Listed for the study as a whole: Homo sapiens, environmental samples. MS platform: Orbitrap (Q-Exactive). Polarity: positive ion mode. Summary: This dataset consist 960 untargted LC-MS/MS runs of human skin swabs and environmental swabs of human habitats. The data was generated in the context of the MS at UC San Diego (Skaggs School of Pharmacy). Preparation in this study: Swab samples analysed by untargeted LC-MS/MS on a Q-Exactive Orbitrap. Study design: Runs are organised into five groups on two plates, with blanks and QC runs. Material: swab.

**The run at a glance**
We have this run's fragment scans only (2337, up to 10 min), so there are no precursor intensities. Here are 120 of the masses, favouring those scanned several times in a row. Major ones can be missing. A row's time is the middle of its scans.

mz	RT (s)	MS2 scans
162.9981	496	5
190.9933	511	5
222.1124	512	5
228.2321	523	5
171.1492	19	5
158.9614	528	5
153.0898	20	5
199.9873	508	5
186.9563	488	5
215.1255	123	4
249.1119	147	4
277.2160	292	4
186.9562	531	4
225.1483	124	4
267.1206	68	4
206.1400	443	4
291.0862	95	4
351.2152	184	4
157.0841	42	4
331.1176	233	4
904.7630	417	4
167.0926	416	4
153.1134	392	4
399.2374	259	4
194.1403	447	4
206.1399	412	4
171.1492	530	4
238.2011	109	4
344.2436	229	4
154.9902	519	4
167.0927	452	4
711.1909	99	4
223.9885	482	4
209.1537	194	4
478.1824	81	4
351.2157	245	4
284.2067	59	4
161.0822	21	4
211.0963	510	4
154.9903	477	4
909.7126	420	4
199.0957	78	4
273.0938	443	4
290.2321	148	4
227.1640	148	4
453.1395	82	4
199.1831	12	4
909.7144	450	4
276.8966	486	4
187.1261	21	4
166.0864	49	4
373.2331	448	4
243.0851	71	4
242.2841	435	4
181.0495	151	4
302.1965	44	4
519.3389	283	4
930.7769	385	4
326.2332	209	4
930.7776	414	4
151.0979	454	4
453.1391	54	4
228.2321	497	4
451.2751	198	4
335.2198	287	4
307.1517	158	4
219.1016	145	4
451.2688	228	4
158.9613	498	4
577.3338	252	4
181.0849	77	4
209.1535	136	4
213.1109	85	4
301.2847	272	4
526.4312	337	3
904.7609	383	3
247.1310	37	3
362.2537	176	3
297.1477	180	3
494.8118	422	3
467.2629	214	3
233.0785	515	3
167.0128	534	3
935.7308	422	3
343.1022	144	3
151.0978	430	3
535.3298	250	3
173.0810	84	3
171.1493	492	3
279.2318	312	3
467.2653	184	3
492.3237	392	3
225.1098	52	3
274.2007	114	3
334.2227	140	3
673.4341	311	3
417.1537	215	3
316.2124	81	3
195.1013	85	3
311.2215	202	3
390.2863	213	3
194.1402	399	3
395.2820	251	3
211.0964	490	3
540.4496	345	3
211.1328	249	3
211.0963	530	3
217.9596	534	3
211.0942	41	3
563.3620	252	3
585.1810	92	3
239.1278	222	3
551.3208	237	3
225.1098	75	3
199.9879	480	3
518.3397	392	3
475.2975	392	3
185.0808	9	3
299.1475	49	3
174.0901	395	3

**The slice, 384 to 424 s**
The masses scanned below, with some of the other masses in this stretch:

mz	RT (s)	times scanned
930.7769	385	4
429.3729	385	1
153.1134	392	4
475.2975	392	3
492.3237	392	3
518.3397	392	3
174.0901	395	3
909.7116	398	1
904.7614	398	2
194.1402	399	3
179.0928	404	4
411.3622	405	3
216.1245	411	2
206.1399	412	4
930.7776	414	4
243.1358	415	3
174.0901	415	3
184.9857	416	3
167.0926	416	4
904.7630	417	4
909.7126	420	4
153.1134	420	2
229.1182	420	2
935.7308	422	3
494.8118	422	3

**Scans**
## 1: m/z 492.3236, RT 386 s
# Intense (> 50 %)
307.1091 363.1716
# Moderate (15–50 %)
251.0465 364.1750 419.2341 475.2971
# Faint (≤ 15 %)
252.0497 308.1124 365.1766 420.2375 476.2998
Tentatively bis(2,4-ditert-butylphenyl) hydrogen phosphate, CC(C)(C)c1ccc(OP(=O)(O)Oc2ccc(C(C)(C)C)cc2C(C)(C)C)c(C(C)(C)C)c1 (C28H43O4P, [M+NH4]+). Class: Organic phosphoric acids and derivatives.
Peak formulas, by exact mass:
- 251.0465 C12H12O4P+
- 307.1091 C16H20O4P+
- 363.1716 C20H28O4P+
- 419.2341 C24H36O4P+
- 475.2971 C28H44O4P+
Ranked candidates for C28H43O4P [M+NH4]+:
- bis(2,4-ditert-butylphenyl) hydrogen phosphate, CC(C)(C)c1ccc(OP(=O)(O)Oc2ccc(C(C)(C)C)cc2C(C)(C)C)c(C(C)(C)C)c1 (0.64)
- bis(2,6-ditert-butylphenyl) hydrogen phosphate, CC(C)(C)c1cccc(C(C)(C)C)c1OP(=O)(O)Oc1c(C(C)(C)C)cccc1C(C)(C)C (0.04)
- bis(3,5-ditert-butylphenyl) hydrogen phosphate, CC(C)(C)c1cc(OP(=O)(O)Oc2cc(C(C)(C)C)cc(C(C)(C)C)c2)cc(C(C)(C)C)c1 (0.03)
- other (0.29)

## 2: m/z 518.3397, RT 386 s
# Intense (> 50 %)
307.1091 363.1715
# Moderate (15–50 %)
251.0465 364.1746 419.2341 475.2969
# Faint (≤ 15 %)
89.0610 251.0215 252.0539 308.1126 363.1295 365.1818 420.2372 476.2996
Tentative composition C30H49NO4P+.
Peak formulas, by exact mass:
- 251.0465 C12H12O4P+
- 307.1091 C16H20O4P+
- 363.1715 C20H28O4P+
- 419.2341 C24H36O4P+
- 475.2969 C28H44O4P+

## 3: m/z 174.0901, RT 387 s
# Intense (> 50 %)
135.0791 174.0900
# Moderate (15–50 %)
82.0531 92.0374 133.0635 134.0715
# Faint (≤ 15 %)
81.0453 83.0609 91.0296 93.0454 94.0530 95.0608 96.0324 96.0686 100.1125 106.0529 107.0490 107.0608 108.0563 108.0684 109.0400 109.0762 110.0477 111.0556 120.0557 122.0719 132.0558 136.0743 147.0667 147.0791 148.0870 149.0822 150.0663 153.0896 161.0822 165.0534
Fragments with one fitting formula: 161.0822 C8H9N4+, 134.0715 C7H8N3+, 132.0558 C7H6N3+, 120.0557 C6H6N3+, 107.0608 C6H7N2+. No formula scored well. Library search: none.

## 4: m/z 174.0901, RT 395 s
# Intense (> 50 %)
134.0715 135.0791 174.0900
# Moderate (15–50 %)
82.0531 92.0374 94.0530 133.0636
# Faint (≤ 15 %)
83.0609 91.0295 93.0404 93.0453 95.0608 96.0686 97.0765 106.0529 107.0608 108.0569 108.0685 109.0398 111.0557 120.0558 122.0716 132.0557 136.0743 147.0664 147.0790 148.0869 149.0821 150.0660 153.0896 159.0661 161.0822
Fragments with one fitting formula: 161.0822 C8H9N4+, 134.0715 C7H8N3+, 132.0557 C7H6N3+, 120.0558 C6H6N3+, 107.0608 C6H7N2+. No formula scored well. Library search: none.

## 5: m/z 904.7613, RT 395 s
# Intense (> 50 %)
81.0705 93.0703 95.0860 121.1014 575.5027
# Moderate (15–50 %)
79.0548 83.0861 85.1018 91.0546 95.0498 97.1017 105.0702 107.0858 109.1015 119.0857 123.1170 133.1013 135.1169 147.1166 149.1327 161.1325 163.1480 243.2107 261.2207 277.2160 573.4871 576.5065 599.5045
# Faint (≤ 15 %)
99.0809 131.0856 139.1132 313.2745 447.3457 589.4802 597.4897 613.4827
Fragments with one fitting formula: 163.1480 C12H19+, 161.1325 C12H17+, 149.1327 C11H17+, 147.1166 C11H15+, 135.1169 C10H15+, 133.1013 C10H13+, 131.0856 C10H11+, 123.1170 C9H15+, 119.0857 C9H11+, 109.1015 C8H13+, 107.0858 C8H11+, 105.0702 C8H9+, 99.0809 C6H11O+, 97.1017 C7H13+, 95.0860 C7H11+, 95.0498 C6H7O+, 93.0703 C7H9+, 91.0546 C7H7+, 85.1018 C6H13+, 83.0861 C6H11+, 81.0705 C6H9+, 79.0548 C6H7+. Possible markers: 91.0546 (benzyl or tropylium). No formula scored well. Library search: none.

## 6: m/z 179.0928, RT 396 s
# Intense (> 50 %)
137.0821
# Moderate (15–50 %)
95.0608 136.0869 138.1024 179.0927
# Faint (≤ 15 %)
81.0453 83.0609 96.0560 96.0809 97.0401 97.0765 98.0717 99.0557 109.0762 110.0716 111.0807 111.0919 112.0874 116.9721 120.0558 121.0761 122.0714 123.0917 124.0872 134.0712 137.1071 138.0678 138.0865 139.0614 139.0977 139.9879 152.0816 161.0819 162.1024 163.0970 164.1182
C8H11N4O+; most likely C8H10N4O as [M+H]+. No structure assigned.
Peak formulas, by exact mass:
- 81.0453 C4H5N2+
- 83.0609 C4H7N2+
- 95.0608 C5H7N2+
- 96.0560 C4H6N3+
- 97.0765 C5H9N2+
- 109.0762 C6H9N2+
- 110.0716 C5H8N3+
- 111.0919 C6H11N2+
- 112.0874 C5H10N3+
- 120.0558 C6H6N3+
- 122.0714 C6H8N3+
- 136.0869 C7H10N3+
- 137.0821 C6H9N4+
- 139.0614 C5H7N4O+
- 161.0819 C8H9N4+
- 179.0927 C8H11N4O+ precursor

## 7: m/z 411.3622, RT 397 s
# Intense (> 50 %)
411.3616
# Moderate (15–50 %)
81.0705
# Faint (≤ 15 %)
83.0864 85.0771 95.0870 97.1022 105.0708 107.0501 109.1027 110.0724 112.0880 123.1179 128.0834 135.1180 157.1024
Tentative composition C29H47O+.
Peak formulas, by exact mass:
- 81.0705 C6H9+
- 83.0864 C6H11+
- 97.1022 C7H13+
- 105.0708 C8H9+
- 107.0501 C7H7O+
- 123.1179 C9H15+
- 135.1180 C10H15+
- 157.1024 C12H13+
- 411.3616 C29H47O+ precursor
Ranked candidates for C29H46O [M+H]+:
- Stigmasta-3,5-dien-7-one, CCC(CCC(C)C1CCC2C3C(=O)C=C4C=CCCC4(C)C3CCC12C)C(C)C (0.32)
- CCC(CCC(C)C1CCC2C3=CC=C4CC(O)C=CC4(C)C3CCC21C)C(C)C (0.07)
- other (0.61)

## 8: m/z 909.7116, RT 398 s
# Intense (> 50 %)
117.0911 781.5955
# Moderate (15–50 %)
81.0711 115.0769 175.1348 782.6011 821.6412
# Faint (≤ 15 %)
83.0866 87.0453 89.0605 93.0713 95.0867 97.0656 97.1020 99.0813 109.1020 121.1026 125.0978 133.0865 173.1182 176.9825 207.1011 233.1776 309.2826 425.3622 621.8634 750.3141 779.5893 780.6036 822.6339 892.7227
Fragments with one fitting formula: 173.1182 C9H17O3+, 133.0865 C6H13O3+, 117.0911 C6H13O2+, 109.1020 C8H13+, 97.1020 C7H13+, 97.0656 C6H9O+, 89.0605 C4H9O2+. No formula scored well. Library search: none.

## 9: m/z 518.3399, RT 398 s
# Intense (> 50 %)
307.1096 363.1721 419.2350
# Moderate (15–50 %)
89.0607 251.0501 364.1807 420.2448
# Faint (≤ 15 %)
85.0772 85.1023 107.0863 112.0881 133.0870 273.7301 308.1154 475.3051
Tentative composition C30H49NO4P+.
Peak formulas, by exact mass:
- 85.1023 C6H13+
- 107.0863 C8H11+
- 307.1096 C16H20O4P+
- 363.1721 C20H28O4P+
- 364.1807 C20H29O4P+•
- 419.2350 C24H36O4P+
Ranked candidates for C30H45O4P [M+NH4]+:
- C=COP(=O)(Oc1ccc(C(C)(C)C)cc1C(C)(C)C)Oc1ccc(C(C)(C)C)cc1C(C)(C)C (in silico) (0.18)
- other (0.82)

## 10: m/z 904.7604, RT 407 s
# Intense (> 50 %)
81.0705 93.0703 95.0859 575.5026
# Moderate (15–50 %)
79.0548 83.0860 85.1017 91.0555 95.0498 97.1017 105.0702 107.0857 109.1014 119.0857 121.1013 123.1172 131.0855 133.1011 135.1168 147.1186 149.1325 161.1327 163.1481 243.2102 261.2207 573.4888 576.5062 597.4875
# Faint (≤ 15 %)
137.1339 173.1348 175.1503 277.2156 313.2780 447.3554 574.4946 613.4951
Fragments with one fitting formula: 163.1481 C12H19+, 161.1327 C12H17+, 149.1325 C11H17+, 135.1168 C10H15+, 133.1011 C10H13+, 131.0855 C10H11+, 123.1172 C9H15+, 119.0857 C9H11+, 109.1014 C8H13+, 107.0857 C8H11+, 105.0702 C8H9+, 97.1017 C7H13+, 95.0859 C7H11+, 95.0498 C6H7O+, 93.0703 C7H9+, 85.1017 C6H13+, 83.0860 C6H11+, 81.0705 C6H9+, 79.0548 C6H7+. No formula scored well. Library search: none.

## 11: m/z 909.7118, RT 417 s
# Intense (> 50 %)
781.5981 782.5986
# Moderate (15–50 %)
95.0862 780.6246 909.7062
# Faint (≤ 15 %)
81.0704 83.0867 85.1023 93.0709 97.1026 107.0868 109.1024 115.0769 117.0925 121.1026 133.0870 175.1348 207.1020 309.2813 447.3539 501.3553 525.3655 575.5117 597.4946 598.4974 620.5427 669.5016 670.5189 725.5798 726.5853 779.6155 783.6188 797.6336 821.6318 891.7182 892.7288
Fragments with one fitting formula: 95.0862 C7H11+, 81.0704 C6H9+. No formula scored well. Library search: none.

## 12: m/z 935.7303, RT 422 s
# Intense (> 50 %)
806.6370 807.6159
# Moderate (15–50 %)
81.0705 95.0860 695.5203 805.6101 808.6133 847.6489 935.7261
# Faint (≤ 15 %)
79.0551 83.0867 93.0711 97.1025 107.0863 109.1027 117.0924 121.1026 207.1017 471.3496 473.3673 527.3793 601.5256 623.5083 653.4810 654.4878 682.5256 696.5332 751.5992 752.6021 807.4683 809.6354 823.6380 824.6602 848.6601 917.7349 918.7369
Fragments with one fitting formula: 107.0863 C8H11+, 95.0860 C7H11+, 81.0705 C6H9+. No formula scored well. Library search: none.

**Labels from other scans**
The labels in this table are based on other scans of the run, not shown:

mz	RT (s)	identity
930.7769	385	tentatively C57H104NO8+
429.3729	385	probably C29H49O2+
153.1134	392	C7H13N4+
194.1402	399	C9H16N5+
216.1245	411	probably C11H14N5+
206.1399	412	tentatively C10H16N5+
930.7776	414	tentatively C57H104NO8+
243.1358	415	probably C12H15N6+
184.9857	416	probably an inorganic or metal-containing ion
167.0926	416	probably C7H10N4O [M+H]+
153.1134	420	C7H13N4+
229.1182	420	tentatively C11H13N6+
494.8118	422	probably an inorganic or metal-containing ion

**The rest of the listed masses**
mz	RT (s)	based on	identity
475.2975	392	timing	probably [M+H]+ of the molecule that gives 492.3237 (C28H43O4P), usually a lab contaminant
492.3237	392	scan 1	tentatively bis(2,4-ditert-butylphenyl) hydrogen phosphate, C28H43O4P [M+NH4]+, usually a lab contaminant
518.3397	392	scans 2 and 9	tentatively C30H49NO4P+
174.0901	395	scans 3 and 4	unknown
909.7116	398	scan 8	unknown
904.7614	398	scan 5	unknown
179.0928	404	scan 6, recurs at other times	probably C8H10N4O [M+H]+ (perhaps background, or a peak's tail)
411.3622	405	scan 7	tentatively C29H47O+
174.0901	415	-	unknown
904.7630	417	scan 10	unknown
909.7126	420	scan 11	unknown
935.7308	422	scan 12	unknown

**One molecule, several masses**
- At 392 s, 2 masses probably come from one molecule, tentatively bis(2,4-ditert-butylphenyl) hydrogen phosphate (C28H43O4P), usually a lab contaminant: 492.3237 [M+NH4]+ and 475.2975 [M+H]+.